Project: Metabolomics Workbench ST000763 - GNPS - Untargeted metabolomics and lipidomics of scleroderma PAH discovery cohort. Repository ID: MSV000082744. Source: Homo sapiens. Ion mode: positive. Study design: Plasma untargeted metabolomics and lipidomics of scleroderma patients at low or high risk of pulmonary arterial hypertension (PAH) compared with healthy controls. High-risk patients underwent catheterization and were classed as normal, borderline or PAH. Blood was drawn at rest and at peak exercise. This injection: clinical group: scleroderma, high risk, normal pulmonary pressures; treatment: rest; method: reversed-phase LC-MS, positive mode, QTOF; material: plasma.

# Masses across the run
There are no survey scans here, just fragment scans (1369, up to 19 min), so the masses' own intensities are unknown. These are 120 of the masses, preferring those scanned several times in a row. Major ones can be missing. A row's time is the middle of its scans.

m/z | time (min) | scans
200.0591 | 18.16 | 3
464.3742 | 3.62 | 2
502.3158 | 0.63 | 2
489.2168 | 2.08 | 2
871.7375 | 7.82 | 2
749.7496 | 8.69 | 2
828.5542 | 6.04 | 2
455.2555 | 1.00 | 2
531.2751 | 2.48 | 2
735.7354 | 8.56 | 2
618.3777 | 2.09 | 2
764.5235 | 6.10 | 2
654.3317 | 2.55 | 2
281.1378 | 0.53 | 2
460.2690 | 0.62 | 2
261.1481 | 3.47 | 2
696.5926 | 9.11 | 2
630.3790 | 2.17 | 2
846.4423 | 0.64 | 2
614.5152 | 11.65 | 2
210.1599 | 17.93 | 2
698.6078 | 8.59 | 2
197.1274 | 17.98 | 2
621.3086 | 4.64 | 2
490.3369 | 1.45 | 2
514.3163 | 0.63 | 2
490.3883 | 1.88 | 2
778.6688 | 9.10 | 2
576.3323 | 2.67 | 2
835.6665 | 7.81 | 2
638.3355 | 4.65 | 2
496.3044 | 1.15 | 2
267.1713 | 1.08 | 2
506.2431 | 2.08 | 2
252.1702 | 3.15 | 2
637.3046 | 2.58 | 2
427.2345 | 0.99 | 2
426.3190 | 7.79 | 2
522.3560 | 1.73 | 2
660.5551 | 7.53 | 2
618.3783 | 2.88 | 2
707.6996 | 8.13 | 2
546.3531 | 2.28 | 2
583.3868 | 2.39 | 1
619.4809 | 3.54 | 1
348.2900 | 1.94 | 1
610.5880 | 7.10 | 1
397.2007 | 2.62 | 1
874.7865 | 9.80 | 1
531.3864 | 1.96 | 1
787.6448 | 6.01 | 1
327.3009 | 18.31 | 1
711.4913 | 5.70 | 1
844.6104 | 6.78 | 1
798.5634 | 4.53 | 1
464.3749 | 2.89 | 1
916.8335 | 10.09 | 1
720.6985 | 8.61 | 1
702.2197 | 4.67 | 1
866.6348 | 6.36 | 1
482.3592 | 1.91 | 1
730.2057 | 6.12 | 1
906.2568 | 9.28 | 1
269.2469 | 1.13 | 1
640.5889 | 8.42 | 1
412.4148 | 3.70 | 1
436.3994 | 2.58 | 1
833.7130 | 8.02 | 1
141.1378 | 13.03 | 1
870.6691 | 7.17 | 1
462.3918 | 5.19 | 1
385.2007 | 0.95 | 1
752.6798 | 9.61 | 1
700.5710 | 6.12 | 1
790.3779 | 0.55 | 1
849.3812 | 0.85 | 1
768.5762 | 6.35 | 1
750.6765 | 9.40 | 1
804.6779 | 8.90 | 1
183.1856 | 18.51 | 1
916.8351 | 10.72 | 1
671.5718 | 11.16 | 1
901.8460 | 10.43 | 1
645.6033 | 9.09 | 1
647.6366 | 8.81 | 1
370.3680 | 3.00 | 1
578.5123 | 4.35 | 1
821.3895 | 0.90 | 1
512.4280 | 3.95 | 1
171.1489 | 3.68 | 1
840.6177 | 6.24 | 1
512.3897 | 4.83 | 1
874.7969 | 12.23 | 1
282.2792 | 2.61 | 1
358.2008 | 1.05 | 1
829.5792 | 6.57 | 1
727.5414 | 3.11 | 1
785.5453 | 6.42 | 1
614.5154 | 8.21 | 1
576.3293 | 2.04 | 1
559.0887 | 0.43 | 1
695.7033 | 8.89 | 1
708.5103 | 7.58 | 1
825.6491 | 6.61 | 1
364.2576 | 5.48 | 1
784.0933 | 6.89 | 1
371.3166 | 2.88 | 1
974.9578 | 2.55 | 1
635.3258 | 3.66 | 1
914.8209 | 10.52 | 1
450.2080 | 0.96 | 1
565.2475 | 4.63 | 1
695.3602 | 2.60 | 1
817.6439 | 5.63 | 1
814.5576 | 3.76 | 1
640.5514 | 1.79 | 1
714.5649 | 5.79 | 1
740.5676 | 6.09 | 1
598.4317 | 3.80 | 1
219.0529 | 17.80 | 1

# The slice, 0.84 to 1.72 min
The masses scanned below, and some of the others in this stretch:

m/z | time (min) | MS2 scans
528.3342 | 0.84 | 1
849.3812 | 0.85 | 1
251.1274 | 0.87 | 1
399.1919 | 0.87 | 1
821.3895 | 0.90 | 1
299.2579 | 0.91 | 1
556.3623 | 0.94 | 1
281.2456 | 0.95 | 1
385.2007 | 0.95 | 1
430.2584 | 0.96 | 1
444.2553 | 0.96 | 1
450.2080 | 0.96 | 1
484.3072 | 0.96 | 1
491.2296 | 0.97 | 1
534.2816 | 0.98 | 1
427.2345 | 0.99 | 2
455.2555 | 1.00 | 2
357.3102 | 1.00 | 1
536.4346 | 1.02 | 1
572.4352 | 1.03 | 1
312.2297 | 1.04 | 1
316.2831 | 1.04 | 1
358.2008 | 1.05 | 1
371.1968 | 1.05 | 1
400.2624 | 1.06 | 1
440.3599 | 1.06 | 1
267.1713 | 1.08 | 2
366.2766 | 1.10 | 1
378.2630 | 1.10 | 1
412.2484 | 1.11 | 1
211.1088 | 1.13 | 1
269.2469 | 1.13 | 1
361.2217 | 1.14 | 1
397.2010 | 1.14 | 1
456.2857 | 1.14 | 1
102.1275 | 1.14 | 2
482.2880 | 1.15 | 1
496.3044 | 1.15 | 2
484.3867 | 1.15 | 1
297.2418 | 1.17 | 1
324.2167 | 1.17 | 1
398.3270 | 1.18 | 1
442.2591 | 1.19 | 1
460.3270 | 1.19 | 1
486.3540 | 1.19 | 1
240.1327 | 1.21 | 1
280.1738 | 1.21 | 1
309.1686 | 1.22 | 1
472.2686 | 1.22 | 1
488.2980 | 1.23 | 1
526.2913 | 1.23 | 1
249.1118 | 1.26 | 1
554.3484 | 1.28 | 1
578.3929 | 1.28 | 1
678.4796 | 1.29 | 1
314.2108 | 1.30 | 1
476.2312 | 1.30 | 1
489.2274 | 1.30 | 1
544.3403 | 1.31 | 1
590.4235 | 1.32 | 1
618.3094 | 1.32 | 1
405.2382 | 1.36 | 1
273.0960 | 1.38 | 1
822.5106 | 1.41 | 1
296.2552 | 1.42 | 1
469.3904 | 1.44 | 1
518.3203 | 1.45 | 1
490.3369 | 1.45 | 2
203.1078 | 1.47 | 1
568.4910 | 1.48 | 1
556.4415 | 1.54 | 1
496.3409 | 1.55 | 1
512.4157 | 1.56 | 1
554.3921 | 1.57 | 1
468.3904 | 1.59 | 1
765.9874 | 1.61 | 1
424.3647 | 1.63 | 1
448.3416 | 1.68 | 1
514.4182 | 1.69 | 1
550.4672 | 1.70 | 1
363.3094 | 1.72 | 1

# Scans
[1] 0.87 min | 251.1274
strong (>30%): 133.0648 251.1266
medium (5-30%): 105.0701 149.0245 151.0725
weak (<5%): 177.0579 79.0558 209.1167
C14H19O4+; most likely C14H18O4 as [M+H]+. No structure assigned. Class: Benzene and substituted derivatives.
Assigned peaks:
  251.1266: C14H19O4+ precursor
  133.0648: C9H9O+ (C5H10O3 lost)
  105.0701: C8H9+ (C6H10O4 lost)

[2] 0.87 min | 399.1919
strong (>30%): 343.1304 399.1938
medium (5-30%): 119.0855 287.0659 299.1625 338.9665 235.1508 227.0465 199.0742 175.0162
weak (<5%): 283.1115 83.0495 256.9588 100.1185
Losses from the precursor: C4H8 to 343.1304. By mass alone: 119.0855 C9H11+.

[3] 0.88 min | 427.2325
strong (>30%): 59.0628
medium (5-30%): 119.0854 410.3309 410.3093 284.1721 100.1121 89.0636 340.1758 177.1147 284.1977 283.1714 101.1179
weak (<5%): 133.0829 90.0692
By mass alone: 119.0854 C9H11+, 100.1121 C6H14N+.

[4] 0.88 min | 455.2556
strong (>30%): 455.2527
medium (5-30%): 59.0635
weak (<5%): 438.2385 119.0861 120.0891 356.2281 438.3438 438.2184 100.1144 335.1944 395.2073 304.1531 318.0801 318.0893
Ion formula probably C26H35N2O5+. Another ion of the same compound would help confirm this.

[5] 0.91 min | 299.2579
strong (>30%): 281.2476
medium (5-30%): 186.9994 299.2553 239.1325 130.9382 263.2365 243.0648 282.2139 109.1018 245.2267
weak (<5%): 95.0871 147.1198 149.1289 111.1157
The ion is C18H35O3+. A better scan would help confirm this.
Assigned peaks:
  299.2553: C18H35O3+ precursor
  281.2476: C18H33O2+ (H2O lost)
  263.2365: C18H31O+ (2 H2O lost)
  245.2267: C18H29+ (3 H2O lost)
  109.1018: C8H13+ (C10H22O3 lost)
Structure candidates for C18H34O3 [M+H]+, most likely first:
  0.25 FA 18:1+1O, CCCCCCCCC1OC1CCCCCCCC(=O)O
  0.16 10-Oxooctadecanoic acid, CCCCCCCCC(=O)CCCCCCCCC(=O)O
  0.03 4-Oxooctadecanoic acid, CCCCCCCCCCCCCCC(=O)CCC(=O)O
  0.56 something else

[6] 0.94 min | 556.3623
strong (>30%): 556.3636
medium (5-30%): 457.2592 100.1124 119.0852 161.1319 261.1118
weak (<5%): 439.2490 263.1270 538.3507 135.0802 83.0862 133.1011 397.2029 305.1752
Tentative formulas, best first: C33H50NO6+ 0.89. Under C33H50NO6+: assigned ions: 538.3507 C33H48NO5+, 457.2592 C27H37O6+, 439.2490 C27H35O5+, 397.2029 C24H29O5+, 305.1752 C18H25O4+, 263.1270 C15H19O4+, 261.1118 C15H17O4+, 161.1319 C12H17+, 135.0802 C9H11O+, 133.1011 C10H13+, 119.0852 C9H11+, 100.1124 C6H14N+, 83.0862 C6H11+. Losses from the precursor: H2O to 538.3507.

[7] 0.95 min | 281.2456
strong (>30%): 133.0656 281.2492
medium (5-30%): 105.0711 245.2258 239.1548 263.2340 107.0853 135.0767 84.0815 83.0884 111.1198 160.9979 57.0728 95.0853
Losses from the precursor: H2O to 263.2340. By mass alone: 107.0853 C8H11+, 95.0853 C7H11+.

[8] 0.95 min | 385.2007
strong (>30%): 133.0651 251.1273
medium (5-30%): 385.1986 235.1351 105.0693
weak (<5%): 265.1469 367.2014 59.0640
C23H29O5+; most likely C23H28O5 as [M+H]+. No structure assigned.
Assigned peaks:
  385.1986: C23H29O5+ precursor
  251.1273: C14H19O4+ (C9H10O lost)
  133.0651: C9H9O+
  105.0693: C8H9+

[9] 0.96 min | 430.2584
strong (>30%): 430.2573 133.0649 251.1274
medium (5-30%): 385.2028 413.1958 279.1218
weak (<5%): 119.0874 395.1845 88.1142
Tentative formulas, best first: C25H36NO5+ 0.69. Under C25H36NO5+: assigned ions: 385.2028 C23H29O5+, 279.1218 C15H19O5+, 251.1274 C14H19O4+, 133.0649 C9H9O+.

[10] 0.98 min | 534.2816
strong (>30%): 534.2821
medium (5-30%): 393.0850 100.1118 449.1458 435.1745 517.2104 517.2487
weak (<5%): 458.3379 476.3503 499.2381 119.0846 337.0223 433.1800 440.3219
By mass alone: 100.1118 C6H14N+.

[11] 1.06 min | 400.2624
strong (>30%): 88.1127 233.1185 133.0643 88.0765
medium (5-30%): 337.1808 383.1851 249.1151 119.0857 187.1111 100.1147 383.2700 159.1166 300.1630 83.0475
By mass alone: 159.1166 C12H15+, 119.0857 C9H11+, 88.1127 C5H14N+, 88.0765 C4H10NO+.

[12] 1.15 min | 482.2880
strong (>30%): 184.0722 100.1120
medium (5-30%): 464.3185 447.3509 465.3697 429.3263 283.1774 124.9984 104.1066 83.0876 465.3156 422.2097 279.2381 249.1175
By mass alone: 104.1066 C5H14NO+, 100.1120 C6H14N+.

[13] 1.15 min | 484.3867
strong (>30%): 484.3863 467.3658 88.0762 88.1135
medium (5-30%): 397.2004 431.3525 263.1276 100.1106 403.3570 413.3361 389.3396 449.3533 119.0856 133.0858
By mass alone: 119.0856 C9H11+, 88.0762 C4H10NO+.

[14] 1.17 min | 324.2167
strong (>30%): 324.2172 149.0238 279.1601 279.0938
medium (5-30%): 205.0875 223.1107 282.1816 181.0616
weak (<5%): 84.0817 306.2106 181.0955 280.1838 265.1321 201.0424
[M+NH4]+ of C18H26O4; probably Dipentyl phthalate, CCCCCOC(=O)c1ccccc1C(=O)OCCCCC or a near isomer. Class: Benzene and substituted derivatives.
Assigned peaks:
  324.2172: C18H30NO4+ precursor
  282.1816: C16H26O4+•
  279.1601: C16H23O4+ (C2H7N lost)
  149.0238: C8H5O3+
Structure candidates, most likely first:
  0.38 Dipentyl phthalate, CCCCCOC(=O)c1ccccc1C(=O)OCCCCC as [M+NH4]+
  0.08 CCCCCC(O)C=CCN(C)CC(O)c1ccc(O)c(O)c1 as [M+H]+
  0.54 something else

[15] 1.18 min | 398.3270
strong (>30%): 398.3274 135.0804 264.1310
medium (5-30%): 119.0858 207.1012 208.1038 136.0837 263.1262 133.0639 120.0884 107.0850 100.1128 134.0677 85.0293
Ion formula probably C23H44NO4+.

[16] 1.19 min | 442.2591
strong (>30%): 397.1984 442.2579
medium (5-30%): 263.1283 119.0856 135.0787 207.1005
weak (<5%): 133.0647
Ion formula probably C26H36NO5+. Another ion of the same compound would help confirm this.

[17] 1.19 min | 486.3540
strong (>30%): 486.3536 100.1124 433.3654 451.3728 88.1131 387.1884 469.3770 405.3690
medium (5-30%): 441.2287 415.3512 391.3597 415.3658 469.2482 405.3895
By mass alone: 100.1124 C6H14N+.

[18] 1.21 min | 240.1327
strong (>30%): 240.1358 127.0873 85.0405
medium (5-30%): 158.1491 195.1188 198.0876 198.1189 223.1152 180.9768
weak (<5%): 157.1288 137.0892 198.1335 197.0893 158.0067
By mass alone: 127.0873 C6H11N2O+, 85.0405 C3H5N2O+.

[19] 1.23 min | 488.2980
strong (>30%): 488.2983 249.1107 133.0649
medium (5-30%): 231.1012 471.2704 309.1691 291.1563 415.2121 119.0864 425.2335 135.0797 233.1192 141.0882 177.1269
Ion formula probably C28H42NO6+.
Assigned peaks:
  488.2983: C28H42NO6+ precursor
  425.2335: C26H33O5+
  415.2121: C24H31O6+ (C4H11N lost)
  309.1691: C17H25O5+ (C11H17NO lost)
  233.1192: C17H15N+•
  231.1012: C14H15O3+
  177.1269: C12H17O+
  135.0797: C9H11O+
  133.0649: C9H9O+
  119.0864: C9H11+

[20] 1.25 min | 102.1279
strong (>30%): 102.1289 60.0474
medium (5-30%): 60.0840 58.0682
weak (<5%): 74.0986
Ion formula probably C6H16N+. May be an in-source fragment.

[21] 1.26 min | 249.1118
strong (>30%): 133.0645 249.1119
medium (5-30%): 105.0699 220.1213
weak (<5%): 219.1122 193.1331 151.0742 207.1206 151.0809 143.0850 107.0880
Ion formula probably C14H17O4+. A better scan would help confirm this.
Assigned peaks:
  249.1119: C14H17O4+ precursor
  133.0645: C9H9O+ (C5H8O3 lost)
  105.0699: C8H9+ (C6H8O4 lost)

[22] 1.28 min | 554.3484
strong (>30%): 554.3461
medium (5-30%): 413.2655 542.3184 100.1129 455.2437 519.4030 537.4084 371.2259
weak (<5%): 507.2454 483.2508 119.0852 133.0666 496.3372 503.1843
By mass alone: 119.0852 C9H11+, 100.1129 C6H14N+.

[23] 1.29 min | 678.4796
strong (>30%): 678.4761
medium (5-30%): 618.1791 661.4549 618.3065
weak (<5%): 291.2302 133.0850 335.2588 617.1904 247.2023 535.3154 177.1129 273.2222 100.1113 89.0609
Ion formula probably C35H68NO11+. A better scan would help confirm this.

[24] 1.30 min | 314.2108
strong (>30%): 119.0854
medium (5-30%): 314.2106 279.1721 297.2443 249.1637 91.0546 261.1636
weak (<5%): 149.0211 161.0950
Tentative formulas, best first: C20H28NO2+ 0.42. By mass alone: 119.0854 C9H11+, 91.0546 C7H7+.

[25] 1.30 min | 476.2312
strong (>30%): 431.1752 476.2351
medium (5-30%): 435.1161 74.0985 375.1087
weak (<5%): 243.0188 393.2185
Tentative formulas, best first: C26H35KN3O3+ 0.76. The first would be C26H35N3O3 as [M+K]+. Under C26H35KN3O3+: assigned product ions: 431.1752 C24H28KN2O3+, 375.1087 C20H20KN2O3+.

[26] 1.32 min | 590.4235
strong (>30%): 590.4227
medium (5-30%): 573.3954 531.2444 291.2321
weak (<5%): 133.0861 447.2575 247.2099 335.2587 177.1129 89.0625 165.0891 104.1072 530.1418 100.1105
Ion formula probably C31H60NO9+. A better scan would help confirm this.

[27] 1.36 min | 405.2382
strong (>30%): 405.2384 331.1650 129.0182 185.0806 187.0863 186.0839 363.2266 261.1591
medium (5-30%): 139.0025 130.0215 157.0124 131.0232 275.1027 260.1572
Losses from the precursor: C2H2O to 363.2266.

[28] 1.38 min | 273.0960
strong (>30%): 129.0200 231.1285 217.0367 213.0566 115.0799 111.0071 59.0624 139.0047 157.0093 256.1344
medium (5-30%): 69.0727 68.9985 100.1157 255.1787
Ion formula probably C12H17O7+. A better scan would help confirm this.

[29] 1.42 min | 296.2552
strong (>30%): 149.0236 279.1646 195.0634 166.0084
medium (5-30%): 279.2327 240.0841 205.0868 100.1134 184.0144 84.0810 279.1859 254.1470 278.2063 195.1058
By mass alone: 84.0810 C5H10N+.

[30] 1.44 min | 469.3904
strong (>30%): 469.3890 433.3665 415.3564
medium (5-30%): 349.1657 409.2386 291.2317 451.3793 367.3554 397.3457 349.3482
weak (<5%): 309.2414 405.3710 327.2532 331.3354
C28H53O5+; most likely C28H52O5 as [M+H]+. No structure assigned.
Assigned peaks:
  469.3890: C28H53O5+ precursor
  451.3793: C28H51O4+ (H2O lost)
  433.3665: C28H49O3+ (2 H2O lost)
  415.3564: C28H47O2+ (3 H2O lost)
  405.3710: C27H49O2+ (CH2O2 + H2O lost)
  397.3457: C28H45O+
  367.3554: C24H47O2+ (C4H6O3 lost)
  349.3482: C24H45O+ (C4H8O4 lost)
  309.2414: C19H33O3+ (C9H20O2 lost)

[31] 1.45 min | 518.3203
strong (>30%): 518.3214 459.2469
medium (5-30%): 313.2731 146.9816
Tentatively the lipid LPC 16:0 (C24H50NO7P, [M+Na]+).
Assigned peaks:
  518.3214: C24H50NNaO7P+ precursor
  459.2469: C21H41NaO7P+ (C3H9N lost)
  313.2731: C19H37O3+
  146.9816: C2H5NaO4P+

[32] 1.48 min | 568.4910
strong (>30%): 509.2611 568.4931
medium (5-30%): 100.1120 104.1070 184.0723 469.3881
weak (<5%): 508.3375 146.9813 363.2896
By mass alone: 104.1070 C5H14NO+, 100.1120 C6H14N+.

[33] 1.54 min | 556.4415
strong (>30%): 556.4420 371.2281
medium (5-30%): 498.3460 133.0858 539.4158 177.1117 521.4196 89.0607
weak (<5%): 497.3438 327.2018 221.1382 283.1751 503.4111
Tentatively Octaethylene glycol monododecyl ether, CCCCCCCCCCCCOCCOCCOCCOCCOCCOCCOCCOCCO or a related isomer (C28H58O9, [M+NH4]+). Class: Organooxygen compounds.
Assigned peaks:
  556.4420: C28H62NO9+ precursor
  539.4158: C28H59O9+ (NH3 lost)
  371.2281: C16H35O9+ (C12H27N lost)
  327.2018: C14H31O8+
  177.1117: C8H17O4+
  133.0858: C6H13O3+
  89.0607: C4H9O2+

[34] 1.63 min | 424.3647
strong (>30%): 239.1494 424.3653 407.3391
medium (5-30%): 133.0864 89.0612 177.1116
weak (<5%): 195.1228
[M+NH4]+ of C22H46O6; probably Laureth-5, CCCCCCCCCCCCOCCOCCOCCOCCOCCO or a near isomer. Class: Organooxygen compounds.
Assigned peaks:
  424.3653: C22H50NO6+ precursor
  407.3391: C22H47O6+ (NH3 lost)
  239.1494: C10H23O6+ (C12H27N lost)

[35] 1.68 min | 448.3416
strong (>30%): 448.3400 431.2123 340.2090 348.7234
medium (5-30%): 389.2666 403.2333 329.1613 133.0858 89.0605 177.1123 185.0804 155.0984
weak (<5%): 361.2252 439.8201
Losses from the precursor: C3H9N to 389.2666. By mass alone: 89.0605 C4H9O2+.

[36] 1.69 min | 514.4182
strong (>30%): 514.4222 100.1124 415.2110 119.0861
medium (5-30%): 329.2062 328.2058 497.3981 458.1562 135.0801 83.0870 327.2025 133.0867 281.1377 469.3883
By mass alone: 133.0867 C6H13O3+, 119.0861 C9H11+, 100.1124 C6H14N+.

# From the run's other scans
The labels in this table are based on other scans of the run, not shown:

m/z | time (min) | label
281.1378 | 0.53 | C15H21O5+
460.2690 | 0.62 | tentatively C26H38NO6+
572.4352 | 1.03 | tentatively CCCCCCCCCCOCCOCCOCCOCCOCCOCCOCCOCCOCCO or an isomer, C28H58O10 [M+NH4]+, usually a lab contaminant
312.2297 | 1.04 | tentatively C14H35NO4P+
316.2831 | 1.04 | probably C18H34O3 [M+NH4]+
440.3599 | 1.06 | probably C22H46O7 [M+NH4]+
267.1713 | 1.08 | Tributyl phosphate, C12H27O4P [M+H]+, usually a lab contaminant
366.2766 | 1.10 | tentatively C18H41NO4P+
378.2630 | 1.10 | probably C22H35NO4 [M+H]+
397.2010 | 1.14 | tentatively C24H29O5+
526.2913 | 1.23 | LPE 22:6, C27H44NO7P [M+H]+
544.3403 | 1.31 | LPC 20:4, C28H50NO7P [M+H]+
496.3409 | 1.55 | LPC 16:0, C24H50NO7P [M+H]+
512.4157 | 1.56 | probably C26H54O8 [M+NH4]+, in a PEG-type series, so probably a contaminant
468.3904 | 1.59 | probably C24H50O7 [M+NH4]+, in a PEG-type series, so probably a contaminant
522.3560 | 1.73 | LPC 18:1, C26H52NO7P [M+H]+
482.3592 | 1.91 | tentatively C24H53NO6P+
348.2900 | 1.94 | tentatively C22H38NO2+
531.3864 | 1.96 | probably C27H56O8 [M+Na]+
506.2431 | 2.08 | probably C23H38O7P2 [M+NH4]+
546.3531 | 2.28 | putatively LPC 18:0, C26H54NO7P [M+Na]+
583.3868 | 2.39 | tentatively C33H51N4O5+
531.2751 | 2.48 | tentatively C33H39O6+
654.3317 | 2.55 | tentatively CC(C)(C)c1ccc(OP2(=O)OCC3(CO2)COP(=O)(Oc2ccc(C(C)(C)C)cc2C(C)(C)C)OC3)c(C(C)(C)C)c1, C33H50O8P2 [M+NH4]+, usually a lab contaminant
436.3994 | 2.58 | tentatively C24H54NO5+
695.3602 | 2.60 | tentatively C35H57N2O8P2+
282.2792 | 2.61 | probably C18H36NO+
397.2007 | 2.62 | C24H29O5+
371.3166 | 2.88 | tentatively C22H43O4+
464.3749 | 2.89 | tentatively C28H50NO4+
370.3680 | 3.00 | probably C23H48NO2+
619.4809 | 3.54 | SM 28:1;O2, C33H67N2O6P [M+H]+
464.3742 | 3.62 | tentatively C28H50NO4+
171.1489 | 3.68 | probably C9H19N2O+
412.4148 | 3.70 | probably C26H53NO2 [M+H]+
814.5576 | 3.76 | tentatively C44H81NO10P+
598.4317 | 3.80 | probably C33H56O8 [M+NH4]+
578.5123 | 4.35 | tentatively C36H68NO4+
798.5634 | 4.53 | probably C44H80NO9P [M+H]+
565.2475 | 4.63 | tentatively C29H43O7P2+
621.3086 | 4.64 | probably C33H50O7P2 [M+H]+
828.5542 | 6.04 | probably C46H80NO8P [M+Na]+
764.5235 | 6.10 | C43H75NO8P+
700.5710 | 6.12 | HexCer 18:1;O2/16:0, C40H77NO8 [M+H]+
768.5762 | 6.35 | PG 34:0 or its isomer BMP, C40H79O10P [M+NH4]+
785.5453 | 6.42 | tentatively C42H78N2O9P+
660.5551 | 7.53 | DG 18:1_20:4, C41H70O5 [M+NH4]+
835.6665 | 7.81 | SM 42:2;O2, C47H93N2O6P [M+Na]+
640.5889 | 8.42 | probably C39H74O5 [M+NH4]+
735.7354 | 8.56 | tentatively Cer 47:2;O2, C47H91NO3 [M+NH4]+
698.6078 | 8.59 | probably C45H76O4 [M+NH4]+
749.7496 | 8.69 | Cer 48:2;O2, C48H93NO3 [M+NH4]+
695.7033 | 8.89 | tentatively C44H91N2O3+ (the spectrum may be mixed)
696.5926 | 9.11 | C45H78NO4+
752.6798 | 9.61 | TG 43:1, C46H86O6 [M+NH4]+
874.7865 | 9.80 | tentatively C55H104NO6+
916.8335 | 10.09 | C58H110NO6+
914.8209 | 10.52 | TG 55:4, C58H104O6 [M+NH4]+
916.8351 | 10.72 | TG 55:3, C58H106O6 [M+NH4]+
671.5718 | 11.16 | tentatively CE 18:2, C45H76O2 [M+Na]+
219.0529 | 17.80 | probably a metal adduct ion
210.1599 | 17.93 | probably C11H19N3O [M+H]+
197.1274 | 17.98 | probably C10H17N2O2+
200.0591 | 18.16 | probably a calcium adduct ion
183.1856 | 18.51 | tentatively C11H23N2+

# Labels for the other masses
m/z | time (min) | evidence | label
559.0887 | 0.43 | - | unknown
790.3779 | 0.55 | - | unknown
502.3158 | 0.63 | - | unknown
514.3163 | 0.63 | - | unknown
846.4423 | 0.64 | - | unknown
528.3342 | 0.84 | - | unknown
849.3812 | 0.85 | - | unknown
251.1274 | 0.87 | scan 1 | probably C14H18O4 [M+H]+
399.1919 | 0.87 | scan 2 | unknown
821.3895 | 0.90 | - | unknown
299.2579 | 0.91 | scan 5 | probably C18H35O3+
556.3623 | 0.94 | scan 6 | unknown
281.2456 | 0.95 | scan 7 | unknown
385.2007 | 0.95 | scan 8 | probably C23H28O5 [M+H]+
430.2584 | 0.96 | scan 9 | unknown
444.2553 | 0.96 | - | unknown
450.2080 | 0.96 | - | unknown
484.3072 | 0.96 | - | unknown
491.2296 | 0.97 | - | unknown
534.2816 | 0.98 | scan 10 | unknown
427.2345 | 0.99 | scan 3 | unknown
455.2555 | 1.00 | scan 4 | tentatively C26H35N2O5+
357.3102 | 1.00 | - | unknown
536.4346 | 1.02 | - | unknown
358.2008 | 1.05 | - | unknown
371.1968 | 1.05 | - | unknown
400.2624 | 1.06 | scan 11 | unknown
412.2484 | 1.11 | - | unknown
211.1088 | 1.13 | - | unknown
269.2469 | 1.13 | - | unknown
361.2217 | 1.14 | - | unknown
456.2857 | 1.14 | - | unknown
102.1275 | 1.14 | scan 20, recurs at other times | tentatively C6H16N+ (perhaps background, or a peak's tail)
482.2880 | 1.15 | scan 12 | unknown
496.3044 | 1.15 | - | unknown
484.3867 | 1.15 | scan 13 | unknown
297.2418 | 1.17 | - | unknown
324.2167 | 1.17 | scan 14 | likely Dipentyl phthalate or an isomer, C18H26O4 [M+NH4]+, usually a lab contaminant
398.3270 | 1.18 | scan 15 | tentatively C23H44NO4+
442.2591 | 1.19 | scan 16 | tentatively C26H36NO5+
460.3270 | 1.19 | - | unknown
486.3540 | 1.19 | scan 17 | unknown
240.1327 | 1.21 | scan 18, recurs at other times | unknown (perhaps background, or a peak's tail)
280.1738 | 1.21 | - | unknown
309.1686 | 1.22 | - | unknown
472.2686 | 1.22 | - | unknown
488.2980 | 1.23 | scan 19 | tentatively C28H42NO6+
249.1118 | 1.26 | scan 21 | tentatively C14H17O4+
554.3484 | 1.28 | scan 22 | unknown
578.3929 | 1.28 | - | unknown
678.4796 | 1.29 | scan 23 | tentatively C35H68NO11+
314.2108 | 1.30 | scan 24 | unknown
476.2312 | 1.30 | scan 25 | unknown
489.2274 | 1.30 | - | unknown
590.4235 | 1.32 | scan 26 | tentatively C31H60NO9+
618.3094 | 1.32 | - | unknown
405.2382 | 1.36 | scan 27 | unknown
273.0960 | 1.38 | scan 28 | tentatively C12H17O7+
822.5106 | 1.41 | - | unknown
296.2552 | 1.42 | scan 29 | unknown
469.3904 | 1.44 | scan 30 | probably C28H52O5 [M+H]+
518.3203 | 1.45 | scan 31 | tentatively LPC 16:0, C24H50NO7P [M+Na]+
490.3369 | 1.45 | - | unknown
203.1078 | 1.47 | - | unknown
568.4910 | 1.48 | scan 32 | unknown
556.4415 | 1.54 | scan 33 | tentatively Octaethylene glycol monododecyl ether or an isomer, C28H58O9 [M+NH4]+, usually a lab contaminant
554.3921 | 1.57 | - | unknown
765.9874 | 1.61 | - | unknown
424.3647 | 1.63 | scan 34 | likely Laureth-5 or an isomer, C22H46O6 [M+NH4]+, usually a lab contaminant
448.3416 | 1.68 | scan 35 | unknown
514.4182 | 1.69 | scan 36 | unknown
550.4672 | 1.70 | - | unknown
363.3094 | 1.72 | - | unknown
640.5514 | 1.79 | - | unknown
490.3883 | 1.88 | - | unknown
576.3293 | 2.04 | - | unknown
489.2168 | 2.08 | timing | probably [M+H]+ of the molecule that gives 506.2431 (C23H38O7P2)
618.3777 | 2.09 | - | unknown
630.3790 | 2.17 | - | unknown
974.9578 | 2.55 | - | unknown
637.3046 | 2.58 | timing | probably [M+H]+ of the molecule that gives 654.3317 (C33H50O8P2), usually a lab contaminant
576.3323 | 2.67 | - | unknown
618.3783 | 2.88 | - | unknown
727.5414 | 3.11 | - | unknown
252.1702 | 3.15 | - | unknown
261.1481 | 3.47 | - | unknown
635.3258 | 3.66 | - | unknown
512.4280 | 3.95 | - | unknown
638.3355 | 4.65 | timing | probably [M+NH4]+ of the molecule that gives 621.3086 (C33H50O7P2)
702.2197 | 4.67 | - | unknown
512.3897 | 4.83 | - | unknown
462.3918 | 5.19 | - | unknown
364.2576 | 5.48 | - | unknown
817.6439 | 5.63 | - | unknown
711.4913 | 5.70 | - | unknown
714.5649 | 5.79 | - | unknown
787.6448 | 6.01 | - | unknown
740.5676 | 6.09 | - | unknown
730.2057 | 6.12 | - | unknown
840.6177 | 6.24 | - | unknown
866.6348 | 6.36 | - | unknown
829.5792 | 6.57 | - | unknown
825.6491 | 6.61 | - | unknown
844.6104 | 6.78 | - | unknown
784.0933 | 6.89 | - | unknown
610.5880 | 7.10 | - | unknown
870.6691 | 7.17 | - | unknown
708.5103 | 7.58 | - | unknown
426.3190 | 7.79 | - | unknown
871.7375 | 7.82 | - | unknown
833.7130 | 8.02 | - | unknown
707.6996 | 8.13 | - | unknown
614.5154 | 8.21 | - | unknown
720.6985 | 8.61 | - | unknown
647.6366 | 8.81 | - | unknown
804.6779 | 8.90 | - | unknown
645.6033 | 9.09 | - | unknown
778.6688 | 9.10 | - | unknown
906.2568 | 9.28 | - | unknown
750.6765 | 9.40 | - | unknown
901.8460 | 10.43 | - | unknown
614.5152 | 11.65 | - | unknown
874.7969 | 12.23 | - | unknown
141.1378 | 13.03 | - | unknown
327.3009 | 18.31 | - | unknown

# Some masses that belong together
- At 2.08 min, 2 masses probably come from one molecule, C23H38O7P2: 506.2431 [M+NH4]+ and 489.2168 [M+H]+.
- At 2.55 min, 2 masses probably come from one molecule, tentatively CC(C)(C)c1ccc(OP2(=O)OCC3(CO2)COP(=O)(Oc2ccc(C(C)(C)C)cc2C(C)(C)C)OC3)c(C(C)(C)C)c1 (C33H50O8P2), usually a lab contaminant: 654.3317 [M+NH4]+ and 637.3046 [M+H]+.
- At 4.64 min, 2 masses probably come from one molecule, C33H50O7P2: 621.3086 [M+H]+ and 638.3355 [M+NH4]+.